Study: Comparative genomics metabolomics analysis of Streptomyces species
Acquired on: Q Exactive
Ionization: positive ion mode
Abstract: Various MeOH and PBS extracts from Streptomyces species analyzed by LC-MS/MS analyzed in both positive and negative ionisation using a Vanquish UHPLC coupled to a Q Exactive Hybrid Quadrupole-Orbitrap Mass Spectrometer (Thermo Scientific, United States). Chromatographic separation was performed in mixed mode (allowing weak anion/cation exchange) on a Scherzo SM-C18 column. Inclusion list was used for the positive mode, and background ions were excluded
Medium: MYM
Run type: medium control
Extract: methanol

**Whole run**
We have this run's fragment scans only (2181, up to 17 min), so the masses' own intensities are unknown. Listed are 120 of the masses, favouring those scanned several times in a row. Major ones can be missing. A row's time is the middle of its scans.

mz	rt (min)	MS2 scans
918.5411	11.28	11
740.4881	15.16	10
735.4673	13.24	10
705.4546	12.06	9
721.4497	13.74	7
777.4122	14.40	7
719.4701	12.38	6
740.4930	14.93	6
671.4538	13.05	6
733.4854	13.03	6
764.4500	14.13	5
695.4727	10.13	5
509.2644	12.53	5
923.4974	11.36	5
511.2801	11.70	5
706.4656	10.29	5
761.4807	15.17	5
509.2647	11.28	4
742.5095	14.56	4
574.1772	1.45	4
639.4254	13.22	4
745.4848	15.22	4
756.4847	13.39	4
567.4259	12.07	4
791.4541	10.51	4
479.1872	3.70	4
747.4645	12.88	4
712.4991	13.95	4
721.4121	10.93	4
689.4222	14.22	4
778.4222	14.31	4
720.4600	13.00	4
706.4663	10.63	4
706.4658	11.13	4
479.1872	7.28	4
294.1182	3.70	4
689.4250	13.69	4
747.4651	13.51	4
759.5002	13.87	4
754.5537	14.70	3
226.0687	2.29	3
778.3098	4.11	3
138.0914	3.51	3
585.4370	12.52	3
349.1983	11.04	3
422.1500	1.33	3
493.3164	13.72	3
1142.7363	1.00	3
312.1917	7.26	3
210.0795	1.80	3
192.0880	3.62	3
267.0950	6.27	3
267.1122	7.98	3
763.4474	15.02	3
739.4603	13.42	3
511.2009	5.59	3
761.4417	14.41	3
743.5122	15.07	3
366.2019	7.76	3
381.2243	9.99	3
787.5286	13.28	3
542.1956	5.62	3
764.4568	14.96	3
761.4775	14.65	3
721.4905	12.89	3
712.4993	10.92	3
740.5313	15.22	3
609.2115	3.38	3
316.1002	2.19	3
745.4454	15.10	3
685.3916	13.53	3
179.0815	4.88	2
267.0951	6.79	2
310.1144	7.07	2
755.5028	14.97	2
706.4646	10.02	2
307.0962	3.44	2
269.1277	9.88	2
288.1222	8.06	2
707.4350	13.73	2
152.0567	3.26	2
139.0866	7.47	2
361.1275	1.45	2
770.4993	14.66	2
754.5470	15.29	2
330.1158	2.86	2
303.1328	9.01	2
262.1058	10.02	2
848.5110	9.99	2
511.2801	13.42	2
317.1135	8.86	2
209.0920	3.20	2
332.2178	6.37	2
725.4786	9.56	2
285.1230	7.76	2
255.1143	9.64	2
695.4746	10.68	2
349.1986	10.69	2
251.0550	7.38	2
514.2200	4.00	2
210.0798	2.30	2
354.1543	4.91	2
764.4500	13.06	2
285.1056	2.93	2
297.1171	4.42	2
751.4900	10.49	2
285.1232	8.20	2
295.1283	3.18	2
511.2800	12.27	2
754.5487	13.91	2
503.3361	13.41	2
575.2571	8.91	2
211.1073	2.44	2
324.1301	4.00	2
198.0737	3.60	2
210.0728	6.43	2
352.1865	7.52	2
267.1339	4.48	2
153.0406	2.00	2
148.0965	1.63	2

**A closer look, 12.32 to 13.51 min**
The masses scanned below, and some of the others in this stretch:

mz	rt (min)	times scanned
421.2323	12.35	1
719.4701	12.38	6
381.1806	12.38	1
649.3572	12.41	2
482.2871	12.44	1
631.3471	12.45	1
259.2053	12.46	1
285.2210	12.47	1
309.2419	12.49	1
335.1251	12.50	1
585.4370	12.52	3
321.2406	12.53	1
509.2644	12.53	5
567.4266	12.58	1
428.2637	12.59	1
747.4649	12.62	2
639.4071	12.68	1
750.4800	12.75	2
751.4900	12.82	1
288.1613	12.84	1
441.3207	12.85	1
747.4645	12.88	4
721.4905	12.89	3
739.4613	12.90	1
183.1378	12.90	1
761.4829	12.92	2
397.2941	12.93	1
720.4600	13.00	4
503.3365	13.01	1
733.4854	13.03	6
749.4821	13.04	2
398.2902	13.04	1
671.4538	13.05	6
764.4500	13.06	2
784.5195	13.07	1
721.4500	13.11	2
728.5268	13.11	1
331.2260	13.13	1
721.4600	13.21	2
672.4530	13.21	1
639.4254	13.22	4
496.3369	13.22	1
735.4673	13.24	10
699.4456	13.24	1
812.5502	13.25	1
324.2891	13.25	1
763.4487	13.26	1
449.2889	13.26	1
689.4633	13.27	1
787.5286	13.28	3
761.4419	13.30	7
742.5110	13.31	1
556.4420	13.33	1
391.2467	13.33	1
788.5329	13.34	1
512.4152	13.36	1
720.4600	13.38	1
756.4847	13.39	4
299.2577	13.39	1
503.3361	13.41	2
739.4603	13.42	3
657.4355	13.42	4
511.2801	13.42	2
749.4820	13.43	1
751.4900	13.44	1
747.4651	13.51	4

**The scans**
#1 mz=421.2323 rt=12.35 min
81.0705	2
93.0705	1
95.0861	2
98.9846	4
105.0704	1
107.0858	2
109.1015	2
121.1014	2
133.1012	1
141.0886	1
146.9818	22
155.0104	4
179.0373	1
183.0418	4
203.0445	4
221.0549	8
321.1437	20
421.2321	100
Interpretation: C18H39O7P, [M+Na]+: Tri(butoxyethyl)phosphate or an isomer (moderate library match). CCCCOCCOP(=O)(OCCOCCCC)OCCOCCCC.
Peak formulas, by exact mass:
141.0886 = C6H14NaO2+
146.9818 = C2H5NaO4P+
203.0445 = C6H13NaO4P+
221.0549 = C6H15NaO5P+
321.1437 = C12H27NaO6P+ loss of C6H12O
421.2321 = C18H39NaO7P+ precursor

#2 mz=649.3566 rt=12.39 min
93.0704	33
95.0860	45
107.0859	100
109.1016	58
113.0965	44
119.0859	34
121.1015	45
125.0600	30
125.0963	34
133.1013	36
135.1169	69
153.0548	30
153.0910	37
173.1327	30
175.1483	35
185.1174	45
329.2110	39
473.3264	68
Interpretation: Best ion formula, uncertain: C35H53O11+. This ion alone may not settle the call. (p = 0.60).
Peak formulas, by exact mass:
93.0704 = C7H9+
95.0860 = C7H11+
107.0859 = C8H11+
109.1016 = C8H13+
113.0965 = C7H13O+
119.0859 = C9H11+
121.1015 = C9H13+
125.0600 = C7H9O2+
125.0963 = C8H13O+
133.1013 = C10H13+
135.1169 = C10H15+
153.0548 = C8H9O3+
153.0910 = C9H13O2+
173.1327 = C13H17+
175.1483 = C13H19+
185.1174 = C10H17O3+
329.2110 = C21H29O3+
473.3264 = C29H45O5+ loss of C6H8O6

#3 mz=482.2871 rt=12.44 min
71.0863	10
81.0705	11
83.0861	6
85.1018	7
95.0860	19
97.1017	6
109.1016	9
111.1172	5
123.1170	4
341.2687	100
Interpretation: Ion formula C22H45NO8P+; adduct and structure open. (p = 1.00). Likely class: Glycerophospholipids.
Peak formulas, by exact mass:
71.0863 = C5H11+
81.0705 = C6H9+
83.0861 = C6H11+
85.1018 = C6H13+
95.0860 = C7H11+
97.1017 = C7H13+
109.1016 = C8H13+
111.1172 = C8H15+
123.1170 = C9H15+
341.2687 = C20H37O4+ loss of C2H8NO4P

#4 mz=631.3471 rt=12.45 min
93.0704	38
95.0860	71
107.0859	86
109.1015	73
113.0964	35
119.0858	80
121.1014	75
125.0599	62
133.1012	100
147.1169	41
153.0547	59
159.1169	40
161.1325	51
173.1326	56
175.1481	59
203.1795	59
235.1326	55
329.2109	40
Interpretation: Best ion formula, uncertain: C35H51O10+. (p = 0.79).
Peak formulas, by exact mass:
93.0704 = C7H9+
95.0860 = C7H11+
107.0859 = C8H11+
109.1015 = C8H13+
113.0964 = C7H13O+
119.0858 = C9H11+
121.1014 = C9H13+
125.0599 = C7H9O2+
133.1012 = C10H13+
147.1169 = C11H15+
153.0547 = C8H9O3+
159.1169 = C12H15+
161.1325 = C12H17+
173.1326 = C13H17+
175.1481 = C13H19+
203.1795 = C15H23+
235.1326 = C14H19O3+
329.2109 = C21H29O3+

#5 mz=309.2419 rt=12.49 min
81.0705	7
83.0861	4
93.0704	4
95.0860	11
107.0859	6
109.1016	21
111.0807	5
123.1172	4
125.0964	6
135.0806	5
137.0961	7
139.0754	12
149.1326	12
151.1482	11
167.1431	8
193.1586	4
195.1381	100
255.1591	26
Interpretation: Ion formula C19H33O3+; adduct and structure open. (p = 0.93).
Peak formulas, by exact mass:
81.0705 = C6H9+
95.0860 = C7H11+
107.0859 = C8H11+
109.1016 = C8H13+
111.0807 = C7H11O+ loss of C12H22O2
125.0964 = C8H13O+ loss of C11H20O2
135.0806 = C9H11O+ loss of C10H22O2
137.0961 = C9H13O+ loss of C10H20O2
139.0754 = C8H11O2+ loss of C11H22O
149.1326 = C11H17+ loss of C8H16O3
151.1482 = C11H19+ loss of C8H14O3
167.1431 = C11H19O+ loss of C8H14O2
193.1586 = C13H21O+ loss of C6H12O2
195.1381 = C12H19O2+ loss of C7H14O

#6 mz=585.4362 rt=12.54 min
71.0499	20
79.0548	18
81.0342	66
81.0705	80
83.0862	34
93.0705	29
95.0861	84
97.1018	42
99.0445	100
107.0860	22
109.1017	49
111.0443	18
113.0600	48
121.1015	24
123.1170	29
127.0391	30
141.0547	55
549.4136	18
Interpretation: Ranked ion formulas (unconfirmed): C33H61O8+ 0.87. If right, neutral C33H60O8, [M+H]+. Assuming C33H61O8+: peaks explained: 141.0547 C7H9O3+, 127.0391 C6H7O3+, 123.1170 C9H15+, 121.1015 C9H13+, 113.0600 C6H9O2+, 111.0443 C6H7O2+, 109.1017 C8H13+, 107.0860 C8H11+, 99.0445 C5H7O2+, 97.1018 C7H13+, 95.0861 C7H11+, 93.0705 C7H9+, 83.0862 C6H11+, 81.0705 C6H9+, 81.0342 C5H5O+, 79.0548 C6H7+, 71.0499 C4H7O+.

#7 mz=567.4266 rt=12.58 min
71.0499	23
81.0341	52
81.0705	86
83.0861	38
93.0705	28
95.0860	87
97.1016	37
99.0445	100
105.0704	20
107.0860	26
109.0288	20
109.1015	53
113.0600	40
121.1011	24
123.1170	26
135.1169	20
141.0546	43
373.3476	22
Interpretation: Small ions: 141.0546 C7H9O3+, 135.1169 C10H15+, 123.1170 C9H15+, 121.1011 C9H13+, 113.0600 C6H9O2+, 109.1015 C8H13+, 109.0288 C6H5O2+, 107.0860 C8H11+, 105.0704 C8H9+, 99.0445 C5H7O2+, 97.1016 C7H13+, 95.0860 C7H11+, 93.0705 C7H9+, 83.0861 C6H11+, 81.0705 C6H9+, 81.0341 C5H5O+. Ranked ion formulas (unconfirmed): C33H59O7+ 0.46.

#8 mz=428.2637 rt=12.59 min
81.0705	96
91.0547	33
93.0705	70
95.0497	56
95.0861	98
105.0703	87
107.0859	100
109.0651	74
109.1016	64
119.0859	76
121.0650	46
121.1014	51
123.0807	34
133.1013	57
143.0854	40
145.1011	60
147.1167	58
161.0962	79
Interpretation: C22H38NO7+; most likely C22H34O7 as [M+NH4]+. No structure assigned. (p = 0.96).
Peak formulas, by exact mass:
81.0705 = C6H9+
91.0547 = C7H7+
93.0705 = C7H9+
95.0497 = C6H7O+
95.0861 = C7H11+
105.0703 = C8H9+
107.0859 = C8H11+
109.0651 = C7H9O+
109.1016 = C8H13+
119.0859 = C9H11+
121.0650 = C8H9O+
121.1014 = C9H13+
123.0807 = C8H11O+
133.1013 = C10H13+
143.0854 = C11H11+
145.1011 = C11H13+
147.1167 = C11H15+
161.0962 = C11H13O+

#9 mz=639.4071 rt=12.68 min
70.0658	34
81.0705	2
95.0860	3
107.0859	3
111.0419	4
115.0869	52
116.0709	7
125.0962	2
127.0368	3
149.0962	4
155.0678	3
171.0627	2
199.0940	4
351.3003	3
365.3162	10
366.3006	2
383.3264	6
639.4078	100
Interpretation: Small ions: 149.0962 C10H13O+, 116.0709 C5H10NO2+, 115.0869 C5H11N2O+, 107.0859 C8H11+, 95.0860 C7H11+.

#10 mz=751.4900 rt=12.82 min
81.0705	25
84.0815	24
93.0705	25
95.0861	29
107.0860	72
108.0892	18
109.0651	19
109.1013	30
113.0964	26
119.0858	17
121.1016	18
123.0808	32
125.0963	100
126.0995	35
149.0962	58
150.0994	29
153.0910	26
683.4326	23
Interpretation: Small ions: 149.0962 C10H13O+, 125.0963 C8H13O+, 123.0808 C8H11O+, 121.1016 C9H13+, 119.0858 C9H11+, 113.0964 C7H13O+, 109.1013 C8H13+, 109.0651 C7H9O+, 107.0860 C8H11+, 95.0861 C7H11+, 93.0705 C7H9+, 81.0705 C6H9+.

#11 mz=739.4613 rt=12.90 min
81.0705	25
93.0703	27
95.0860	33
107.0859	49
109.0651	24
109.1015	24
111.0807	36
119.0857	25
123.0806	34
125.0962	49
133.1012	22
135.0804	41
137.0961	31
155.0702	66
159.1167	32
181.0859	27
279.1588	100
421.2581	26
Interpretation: C40H67O12+; most likely C40H66O12 as [M+H]+. No structure assigned. (p = 0.77).
Peak formulas, by exact mass:
81.0705 = C6H9+
93.0703 = C7H9+
95.0860 = C7H11+
107.0859 = C8H11+
109.0651 = C7H9O+
109.1015 = C8H13+
111.0807 = C7H11O+
119.0857 = C9H11+
123.0806 = C8H11O+
125.0962 = C8H13O+
133.1012 = C10H13+
135.0804 = C9H11O+
137.0961 = C9H13O+
155.0702 = C8H11O3+
159.1167 = C12H15+
181.0859 = C10H13O3+
279.1588 = C16H23O4+
421.2581 = C24H37O6+

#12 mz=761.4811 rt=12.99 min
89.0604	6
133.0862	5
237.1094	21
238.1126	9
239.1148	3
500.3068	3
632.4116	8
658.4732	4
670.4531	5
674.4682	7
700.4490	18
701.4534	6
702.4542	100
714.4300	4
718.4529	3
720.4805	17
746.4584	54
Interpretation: Best ion formula, uncertain: C41H70NaO11+. This ion alone may not settle the call.

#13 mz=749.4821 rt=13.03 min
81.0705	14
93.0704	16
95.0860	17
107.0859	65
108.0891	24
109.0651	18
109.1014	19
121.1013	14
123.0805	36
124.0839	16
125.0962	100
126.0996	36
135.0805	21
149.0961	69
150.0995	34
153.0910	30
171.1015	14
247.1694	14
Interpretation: Ion formula C42H69O11+; adduct and structure open. (p = 0.96).
Peak formulas, by exact mass:
81.0705 = C6H9+
93.0704 = C7H9+
95.0860 = C7H11+
107.0859 = C8H11+
109.0651 = C7H9O+
109.1014 = C8H13+
121.1013 = C9H13+
123.0805 = C8H11O+
125.0962 = C8H13O+
135.0805 = C9H11O+
149.0961 = C10H13O+
153.0910 = C9H13O2+
171.1015 = C9H15O3+
247.1694 = C16H23O2+

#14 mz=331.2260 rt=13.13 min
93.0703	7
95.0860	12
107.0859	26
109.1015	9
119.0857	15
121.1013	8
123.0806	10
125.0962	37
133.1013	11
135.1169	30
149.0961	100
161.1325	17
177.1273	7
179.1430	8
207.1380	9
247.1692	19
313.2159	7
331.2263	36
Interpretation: Best ion formula, uncertain: C21H31O3+. (p = 0.78).
Peak formulas, by exact mass:
93.0703 = C7H9+
95.0860 = C7H11+
107.0859 = C8H11+
109.1015 = C8H13+
119.0857 = C9H11+
121.1013 = C9H13+
123.0806 = C8H11O+
125.0962 = C8H13O+
133.1013 = C10H13+ loss of C11H18O3
135.1169 = C10H15+ loss of C11H16O3
149.0961 = C10H13O+ loss of C11H18O2
161.1325 = C12H17+ loss of C9H14O3
177.1273 = C12H17O+ loss of C9H14O2
179.1430 = C12H19O+ loss of C9H12O2
207.1380 = C13H19O2+ loss of C8H12O
247.1692 = C16H23O2+ loss of C5H8O
313.2159 = C21H29O2+ loss of H2O
331.2263 = C21H31O3+ precursor

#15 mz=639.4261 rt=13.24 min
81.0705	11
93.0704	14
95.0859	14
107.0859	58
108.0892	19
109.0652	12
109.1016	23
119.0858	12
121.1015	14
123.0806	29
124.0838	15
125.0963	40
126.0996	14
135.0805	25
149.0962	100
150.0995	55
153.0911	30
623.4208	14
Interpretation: Best ion formula, uncertain: C39H59O7+. This ion alone may not settle the call. (p = 0.75).
Peak formulas, by exact mass:
81.0705 = C6H9+
93.0704 = C7H9+
95.0859 = C7H11+
107.0859 = C8H11+
109.0652 = C7H9O+
109.1016 = C8H13+
119.0858 = C9H11+
121.1015 = C9H13+
123.0806 = C8H11O+
125.0963 = C8H13O+
135.0805 = C9H11O+
149.0962 = C10H13O+
153.0911 = C9H13O2+

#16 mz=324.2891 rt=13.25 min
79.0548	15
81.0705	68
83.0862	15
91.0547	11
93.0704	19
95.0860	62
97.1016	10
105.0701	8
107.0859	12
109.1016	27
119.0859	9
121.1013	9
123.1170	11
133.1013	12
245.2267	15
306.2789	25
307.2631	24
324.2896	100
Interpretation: C20H38NO2+; most likely C20H37NO2 as [M+H]+. No structure assigned. (p = 0.97).
Peak formulas, by exact mass:
79.0548 = C6H7+
81.0705 = C6H9+
83.0862 = C6H11+
91.0547 = C7H7+
93.0704 = C7H9+
95.0860 = C7H11+
97.1016 = C7H13+
105.0701 = C8H9+
107.0859 = C8H11+
109.1016 = C8H13+
119.0859 = C9H11+
121.1013 = C9H13+
123.1170 = C9H15+
133.1013 = C10H13+
245.2267 = C18H29+
306.2789 = C20H36NO+ loss of H2O
307.2631 = C20H35O2+ loss of NH3
324.2896 = C20H38NO2+ precursor

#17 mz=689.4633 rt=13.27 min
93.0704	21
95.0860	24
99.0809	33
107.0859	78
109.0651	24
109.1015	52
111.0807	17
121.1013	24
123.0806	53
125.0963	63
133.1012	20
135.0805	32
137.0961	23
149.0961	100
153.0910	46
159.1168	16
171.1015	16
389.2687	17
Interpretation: Ion formula C40H65O9+; adduct and structure open. (p = 0.94).
Peak formulas, by exact mass:
93.0704 = C7H9+
95.0860 = C7H11+
99.0809 = C6H11O+
107.0859 = C8H11+
109.0651 = C7H9O+
109.1015 = C8H13+
111.0807 = C7H11O+
121.1013 = C9H13+
123.0806 = C8H11O+
125.0963 = C8H13O+
133.1012 = C10H13+
135.0805 = C9H11O+
137.0961 = C9H13O+
149.0961 = C10H13O+
153.0910 = C9H13O2+
159.1168 = C12H15+
171.1015 = C9H15O3+
389.2687 = C24H37O4+
Chance of each structure:
Nigericin, COC1CC(CC2CCC(C)C(C(C)C(=O)O)O2)OC2(OC(C)(C3CCC(C)(C4OC(C5OC(O)(CO)C(C)CC5C)CC4C)O3)CC2C)C1C as [M+H-2H2O]+: 0.29
COC1CC(CC2CCC(C)C(C(C)C(=O)O)O2)OC2(OC(C)(C3CCC(C)(C4OC(C5OC(C=O)C(C)CC5C)CC4C)O3)CC2C)C1C as [M+H-H2O]+: 0.05
not listed: 0.66

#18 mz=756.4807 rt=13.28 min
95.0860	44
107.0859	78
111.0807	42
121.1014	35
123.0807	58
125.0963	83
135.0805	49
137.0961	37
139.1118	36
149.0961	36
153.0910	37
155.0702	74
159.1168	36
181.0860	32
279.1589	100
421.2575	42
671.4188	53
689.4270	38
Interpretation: Ranked ion formulas (unconfirmed): C40H71NO10P+ 0.66; C45H67NNaO7+ 0.08. If right, neutral C40H70NO10P, [M+H]+. Assuming C40H71NO10P+: fragment formulas: 279.1589 C16H23O4+, 181.0860 C10H13O3+, 159.1168 C12H15+, 155.0702 C8H11O3+, 153.0910 C9H13O2+, 149.0961 C10H13O+, 139.1118 C9H15O+, 137.0961 C9H13O+, 135.0805 C9H11O+, 125.0963 C8H13O+, 123.0807 C8H11O+, 121.1014 C9H13+, 111.0807 C7H11O+, 107.0859 C8H11+, 95.0860 C7H11+.

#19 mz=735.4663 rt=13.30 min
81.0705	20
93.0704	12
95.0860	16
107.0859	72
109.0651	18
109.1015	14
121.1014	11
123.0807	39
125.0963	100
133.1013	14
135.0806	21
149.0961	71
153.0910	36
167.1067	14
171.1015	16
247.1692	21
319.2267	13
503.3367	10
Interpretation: C41H67O11+; most likely C41H66O11 as [M+H]+. No structure assigned. (p = 0.83).
Peak formulas, by exact mass:
81.0705 = C6H9+
93.0704 = C7H9+
95.0860 = C7H11+
107.0859 = C8H11+
109.0651 = C7H9O+
109.1015 = C8H13+
121.1014 = C9H13+
123.0807 = C8H11O+
125.0963 = C8H13O+
133.1013 = C10H13+
135.0806 = C9H11O+
149.0961 = C10H13O+
153.0910 = C9H13O2+
167.1067 = C10H15O2+
171.1015 = C9H15O3+
247.1692 = C16H23O2+
319.2267 = C20H31O3+
503.3367 = C30H47O6+

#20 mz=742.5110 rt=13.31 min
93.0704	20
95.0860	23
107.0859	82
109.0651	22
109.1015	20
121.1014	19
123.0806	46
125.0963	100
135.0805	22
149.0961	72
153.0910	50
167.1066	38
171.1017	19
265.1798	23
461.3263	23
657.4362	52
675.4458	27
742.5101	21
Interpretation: [M+NH4]+ of C40H68O11; best candidate, uncertain: Nigericin, COC1CC(CC2CCC(C)C(C(C)C(=O)O)O2)OC2(OC(C)(C3CCC(C)(C4OC(C5OC(O)(CO)C(C)CC5C)CC4C)O3)CC2C)C1C. (p = 0.53).
Peak formulas, by exact mass:
93.0704 = C7H9+
95.0860 = C7H11+
107.0859 = C8H11+
109.0651 = C7H9O+
109.1015 = C8H13+
121.1014 = C9H13+
123.0806 = C8H11O+
125.0963 = C8H13O+
135.0805 = C9H11O+
149.0961 = C10H13O+
153.0910 = C9H13O2+
167.1066 = C10H15O2+
171.1017 = C9H15O3+
265.1798 = C16H25O3+
461.3263 = C28H45O5+
657.4362 = C39H61O8+
675.4458 = C39H63O9+
742.5101 = C40H72NO11+ precursor
Chance of each structure for C40H68O11 [M+NH4]+:
Nigericin, COC1CC(CC2CCC(C)C(C(C)C(=O)O)O2)OC2(OC(C)(C3CCC(C)(C4OC(C5OC(O)(CO)C(C)CC5C)CC4C)O3)CC2C)C1C: 0.53
Abierixin, COC1CC(CC(O)CCC(C)C=C(C)C(=O)O)OC2(OC(C)(C3CCC(C)(C4OC(C5OC(O)(CO)C(C)CC5C)CC4C)O3)CC2C)C1C: 0.12
CC1CC(C)C(O)(CO)OC1C1CC(C)C(C2(C)CCC(C3(C)CC(C)C4(OC(CC5CCC(C)C(C(C)C(=O)O)O5)CC(CO)C4C)O3)O2)O1: 0.04
not listed: 0.31

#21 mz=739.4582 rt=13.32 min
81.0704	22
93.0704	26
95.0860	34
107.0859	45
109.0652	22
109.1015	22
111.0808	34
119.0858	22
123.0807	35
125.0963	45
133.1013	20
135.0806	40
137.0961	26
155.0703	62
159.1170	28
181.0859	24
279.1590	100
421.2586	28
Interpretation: Small ions: 159.1170 C12H15+, 155.0703 C8H11O3+, 137.0961 C9H13O+, 135.0806 C9H11O+, 133.1013 C10H13+, 125.0963 C8H13O+, 123.0807 C8H11O+, 119.0858 C9H11+, 111.0808 C7H11O+, 109.1015 C8H13+, 109.0652 C7H9O+, 107.0859 C8H11+, 95.0860 C7H11+, 93.0704 C7H9+, 81.0704 C6H9+. Ranked ion formulas (unconfirmed): C47H63O7+ 0.16.

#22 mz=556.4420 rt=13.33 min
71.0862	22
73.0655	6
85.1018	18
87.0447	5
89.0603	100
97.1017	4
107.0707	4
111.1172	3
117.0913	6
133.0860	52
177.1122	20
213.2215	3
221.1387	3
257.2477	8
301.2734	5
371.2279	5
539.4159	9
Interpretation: [M+NH4]+ of C28H58O9; a weak lead is Octaethylene glycol monododecyl ether, CCCCCCCCCCCCOCCOCCOCCOCCOCCOCCOCCOCCO or something close to it. (p = 0.58).
Peak formulas, by exact mass:
71.0862 = C5H11+
73.0655 = C4H9O+
85.1018 = C6H13+
87.0447 = C4H7O2+
89.0603 = C4H9O2+
97.1017 = C7H13+
107.0707 = C4H11O3+
117.0913 = C6H13O2+
133.0860 = C6H13O3+
177.1122 = C8H17O4+
257.2477 = C16H33O2+
301.2734 = C18H37O3+
371.2279 = C16H35O9+ loss of C12H27N
539.4159 = C28H59O9+ loss of NH3

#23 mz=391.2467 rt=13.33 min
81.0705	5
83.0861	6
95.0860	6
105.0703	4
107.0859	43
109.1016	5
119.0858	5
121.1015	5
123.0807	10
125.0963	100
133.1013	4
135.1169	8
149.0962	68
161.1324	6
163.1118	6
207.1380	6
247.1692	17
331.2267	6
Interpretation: Best ion formula, uncertain: C23H35O5+. (p = 0.79).
Peak formulas, by exact mass:
81.0705 = C6H9+
83.0861 = C6H11+
95.0860 = C7H11+
105.0703 = C8H9+
107.0859 = C8H11+
109.1016 = C8H13+
119.0858 = C9H11+
121.1015 = C9H13+
123.0807 = C8H11O+
125.0963 = C8H13O+
133.1013 = C10H13+
135.1169 = C10H15+
149.0962 = C10H13O+
161.1324 = C12H17+
163.1118 = C11H15O+
207.1380 = C13H19O2+ loss of C10H16O3
247.1692 = C16H23O2+ loss of C7H12O3
331.2267 = C21H31O3+ loss of C2H4O2

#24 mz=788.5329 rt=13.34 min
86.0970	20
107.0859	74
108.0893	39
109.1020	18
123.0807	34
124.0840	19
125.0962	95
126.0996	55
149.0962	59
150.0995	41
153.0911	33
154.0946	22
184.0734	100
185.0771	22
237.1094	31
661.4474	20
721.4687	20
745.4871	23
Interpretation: Small ions: 149.0962 C10H13O+, 125.0962 C8H13O+, 123.0807 C8H11O+, 107.0859 C8H11+, 86.0970 C5H12N+.

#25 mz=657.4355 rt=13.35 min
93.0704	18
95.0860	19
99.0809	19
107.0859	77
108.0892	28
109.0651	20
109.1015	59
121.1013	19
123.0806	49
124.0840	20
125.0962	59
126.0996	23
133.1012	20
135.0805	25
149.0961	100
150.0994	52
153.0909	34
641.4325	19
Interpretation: [M+H]+ of C39H60O8; a weak lead is C=CC=CCCC1OC2CCC3(C)OC4C(O)CC5(C)OC(CCC=C(C)C(C)=CC=O)C(C)CC5OC4CC3OC2CCC1(C)O or something close to it. (p = 0.51).
Peak formulas, by exact mass:
93.0704 = C7H9+
95.0860 = C7H11+
99.0809 = C6H11O+
107.0859 = C8H11+
109.0651 = C7H9O+
109.1015 = C8H13+
121.1013 = C9H13+
123.0806 = C8H11O+
125.0962 = C8H13O+
133.1012 = C10H13+
135.0805 = C9H11O+
149.0961 = C10H13O+
153.0909 = C9H13O2+
Chance of each structure for C39H60O8 [M+H]+:
C=CC=CCCC1OC2CCC3(C)OC4C(O)CC5(C)OC(CCC=C(C)C(C)=CC=O)C(C)CC5OC4CC3OC2CCC1(C)O: 0.17
C=CC=CCCC1CC(C)(O)CC2OC3CC4OC5CC(C)C(CCC=C(C)C(C)=CC=O)OC5(C)CC(O)C4OC3(C)CCC2O1: 0.10
not listed: 0.73

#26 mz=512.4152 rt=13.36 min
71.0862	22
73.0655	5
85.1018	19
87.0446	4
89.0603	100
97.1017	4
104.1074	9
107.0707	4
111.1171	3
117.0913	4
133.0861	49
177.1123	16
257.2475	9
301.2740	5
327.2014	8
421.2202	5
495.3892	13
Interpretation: Ion formula C26H58NO8+; adduct and structure open. (p = 0.99). Likely class: Organooxygen compounds.
Peak formulas, by exact mass:
71.0862 = C5H11+
73.0655 = C4H9O+
85.1018 = C6H13+
89.0603 = C4H9O2+
97.1017 = C7H13+
117.0913 = C6H13O2+
133.0861 = C6H13O3+
177.1123 = C8H17O4+
257.2475 = C16H33O2+
327.2014 = C14H31O8+ loss of C12H27N
495.3892 = C26H55O8+ loss of NH3

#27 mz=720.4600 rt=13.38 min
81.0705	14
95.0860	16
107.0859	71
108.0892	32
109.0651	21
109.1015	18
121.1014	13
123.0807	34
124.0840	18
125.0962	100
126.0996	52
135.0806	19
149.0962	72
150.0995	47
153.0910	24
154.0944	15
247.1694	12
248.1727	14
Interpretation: Small ions: 149.0962 C10H13O+, 135.0806 C9H11O+, 125.0962 C8H13O+, 123.0807 C8H11O+, 121.1014 C9H13+, 109.1015 C8H13+, 109.0651 C7H9O+, 107.0859 C8H11+, 95.0860 C7H11+, 81.0705 C6H9+.

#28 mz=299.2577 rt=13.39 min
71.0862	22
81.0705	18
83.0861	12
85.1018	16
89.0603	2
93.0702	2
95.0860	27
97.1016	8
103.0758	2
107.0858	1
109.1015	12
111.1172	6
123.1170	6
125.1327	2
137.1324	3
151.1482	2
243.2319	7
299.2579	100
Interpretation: Tentatively the lipid MG 15:0 (C18H36O4, [M+H-H2O]+). (p = 0.56).
Peak formulas, by exact mass:
71.0862 = C5H11+
81.0705 = C6H9+
83.0861 = C6H11+
85.1018 = C6H13+
93.0702 = C7H9+
95.0860 = C7H11+
97.1016 = C7H13+
103.0758 = C5H11O2+ loss of C13H24O
107.0858 = C8H11+
109.1015 = C8H13+ loss of C10H22O3
111.1172 = C8H15+ loss of C10H20O3
123.1170 = C9H15+ loss of C9H20O3
125.1327 = C9H17+ loss of C9H18O3
137.1324 = C10H17+ loss of C8H18O3
151.1482 = C11H19+ loss of C7H16O3
243.2319 = C15H31O2+ loss of C3H4O
299.2579 = C18H35O3+ precursor

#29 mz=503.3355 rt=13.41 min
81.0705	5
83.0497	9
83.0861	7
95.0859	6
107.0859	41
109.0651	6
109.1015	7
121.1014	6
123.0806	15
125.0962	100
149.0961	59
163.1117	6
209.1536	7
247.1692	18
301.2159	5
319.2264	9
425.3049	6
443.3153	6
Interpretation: Best ion formula, uncertain: C30H47O6+. This scan alone may not settle the call. (p = 0.60).
Peak formulas, by exact mass:
81.0705 = C6H9+
83.0497 = C5H7O+
83.0861 = C6H11+
95.0859 = C7H11+
107.0859 = C8H11+
109.0651 = C7H9O+
109.1015 = C8H13+
121.1014 = C9H13+
123.0806 = C8H11O+
125.0962 = C8H13O+
149.0961 = C10H13O+
163.1117 = C11H15O+
209.1536 = C13H21O2+
247.1692 = C16H23O2+
301.2159 = C20H29O2+
319.2264 = C20H31O3+ loss of C10H16O3
425.3049 = C28H41O3+ loss of C2H6O3
443.3153 = C28H43O4+ loss of C2H4O2

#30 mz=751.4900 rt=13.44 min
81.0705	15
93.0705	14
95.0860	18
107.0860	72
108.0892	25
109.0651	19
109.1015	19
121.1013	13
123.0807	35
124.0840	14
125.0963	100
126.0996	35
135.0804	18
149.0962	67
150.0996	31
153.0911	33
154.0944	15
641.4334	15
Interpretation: Best ion formula, uncertain: C42H69O11+. What was isolated is the M+2 isotope of that ion. (p = 0.79)

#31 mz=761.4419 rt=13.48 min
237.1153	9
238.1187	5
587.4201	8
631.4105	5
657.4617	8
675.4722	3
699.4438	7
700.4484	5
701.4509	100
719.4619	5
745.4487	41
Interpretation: Best ion formula, uncertain: C40H66NaO12+. This ion alone may not settle the call.

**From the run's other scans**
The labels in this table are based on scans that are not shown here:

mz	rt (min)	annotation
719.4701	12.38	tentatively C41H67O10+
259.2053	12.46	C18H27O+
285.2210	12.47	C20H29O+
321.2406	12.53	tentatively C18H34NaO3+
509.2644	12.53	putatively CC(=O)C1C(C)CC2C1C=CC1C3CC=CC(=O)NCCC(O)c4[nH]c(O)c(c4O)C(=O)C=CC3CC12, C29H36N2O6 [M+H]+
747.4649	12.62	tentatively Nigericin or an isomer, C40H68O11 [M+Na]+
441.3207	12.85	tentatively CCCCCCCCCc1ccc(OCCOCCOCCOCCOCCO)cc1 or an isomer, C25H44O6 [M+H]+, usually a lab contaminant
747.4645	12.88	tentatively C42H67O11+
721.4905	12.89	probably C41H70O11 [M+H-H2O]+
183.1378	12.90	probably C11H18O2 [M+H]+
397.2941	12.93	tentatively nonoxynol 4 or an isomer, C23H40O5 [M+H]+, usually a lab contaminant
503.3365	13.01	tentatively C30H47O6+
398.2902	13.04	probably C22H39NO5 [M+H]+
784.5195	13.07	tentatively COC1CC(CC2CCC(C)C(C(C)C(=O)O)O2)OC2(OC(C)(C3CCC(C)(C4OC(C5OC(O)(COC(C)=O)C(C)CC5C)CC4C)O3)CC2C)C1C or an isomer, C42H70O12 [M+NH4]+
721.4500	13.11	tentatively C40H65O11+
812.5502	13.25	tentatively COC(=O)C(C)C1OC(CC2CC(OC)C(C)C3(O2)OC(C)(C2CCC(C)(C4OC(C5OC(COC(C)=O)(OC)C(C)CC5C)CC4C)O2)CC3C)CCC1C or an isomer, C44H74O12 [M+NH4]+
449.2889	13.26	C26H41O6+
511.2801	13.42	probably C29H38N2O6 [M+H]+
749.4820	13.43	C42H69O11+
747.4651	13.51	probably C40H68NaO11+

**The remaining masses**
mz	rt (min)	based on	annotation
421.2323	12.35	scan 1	tentatively Tri(butoxyethyl)phosphate or an isomer, C18H39O7P [M+Na]+, usually a lab contaminant
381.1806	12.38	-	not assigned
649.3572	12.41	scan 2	tentatively C35H53O11+
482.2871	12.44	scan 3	C22H45NO8P+
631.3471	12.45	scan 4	tentatively C35H51O10+
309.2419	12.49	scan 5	C19H33O3+
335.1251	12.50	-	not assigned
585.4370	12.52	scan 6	not assigned
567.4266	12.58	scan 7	not assigned
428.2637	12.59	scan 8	probably C22H34O7 [M+NH4]+
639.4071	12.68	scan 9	not assigned
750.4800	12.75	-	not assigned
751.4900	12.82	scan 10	not assigned
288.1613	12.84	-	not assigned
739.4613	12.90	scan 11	probably C40H66O12 [M+H]+
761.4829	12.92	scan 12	tentatively C41H70NaO11+
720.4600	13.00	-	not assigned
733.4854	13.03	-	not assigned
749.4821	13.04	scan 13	C42H69O11+
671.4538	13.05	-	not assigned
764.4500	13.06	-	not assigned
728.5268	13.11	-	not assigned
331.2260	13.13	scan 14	tentatively C21H31O3+
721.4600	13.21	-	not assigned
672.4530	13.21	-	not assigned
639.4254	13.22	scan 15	tentatively C39H59O7+
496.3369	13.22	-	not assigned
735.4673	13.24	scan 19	probably C41H66O11 [M+H]+
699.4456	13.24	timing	probably [M+H-2H2O]+ of the molecule that gives 735.4673 (C41H66O11)
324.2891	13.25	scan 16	probably C20H37NO2 [M+H]+
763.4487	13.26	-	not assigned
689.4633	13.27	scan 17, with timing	probably [M+H-2H2O]+ of the molecule that gives 742.5110 (tentatively Nigericin)
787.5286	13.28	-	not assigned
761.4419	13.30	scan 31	tentatively C40H66NaO12+
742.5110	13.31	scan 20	tentatively Nigericin, C40H68O11 [M+NH4]+
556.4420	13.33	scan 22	tentatively Octaethylene glycol monododecyl ether or an isomer, C28H58O9 [M+NH4]+, usually a lab contaminant
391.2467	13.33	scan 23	tentatively C23H35O5+
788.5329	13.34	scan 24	not assigned
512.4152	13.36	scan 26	C26H58NO8+
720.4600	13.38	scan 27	not assigned
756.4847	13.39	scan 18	not assigned
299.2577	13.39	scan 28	tentatively MG 15:0, C18H36O4 [M+H-H2O]+
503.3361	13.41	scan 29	tentatively C30H47O6+
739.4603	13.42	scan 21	not assigned
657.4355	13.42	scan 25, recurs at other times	tentatively C=CC=CCCC1OC2CCC3(C)OC4C(O)CC5(C)OC(CCC=C(C)C(C)=CC=O)C(C)CC5OC4CC3OC2CCC1(C)O or an isomer, C39H60O8 [M+H]+ (perhaps background, or a peak's tail)
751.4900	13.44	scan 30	perhaps an isotope peak of C42H69O11+

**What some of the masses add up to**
- At 13.24 min, 2 masses probably come from one molecule, C41H66O11: 735.4673 [M+H]+ and 699.4456 [M+H-2H2O]+.
- At 13.31 min, 2 masses probably come from one molecule, tentatively Nigericin (C40H68O11): 742.5110 [M+NH4]+ and 689.4633 [M+H-2H2O]+.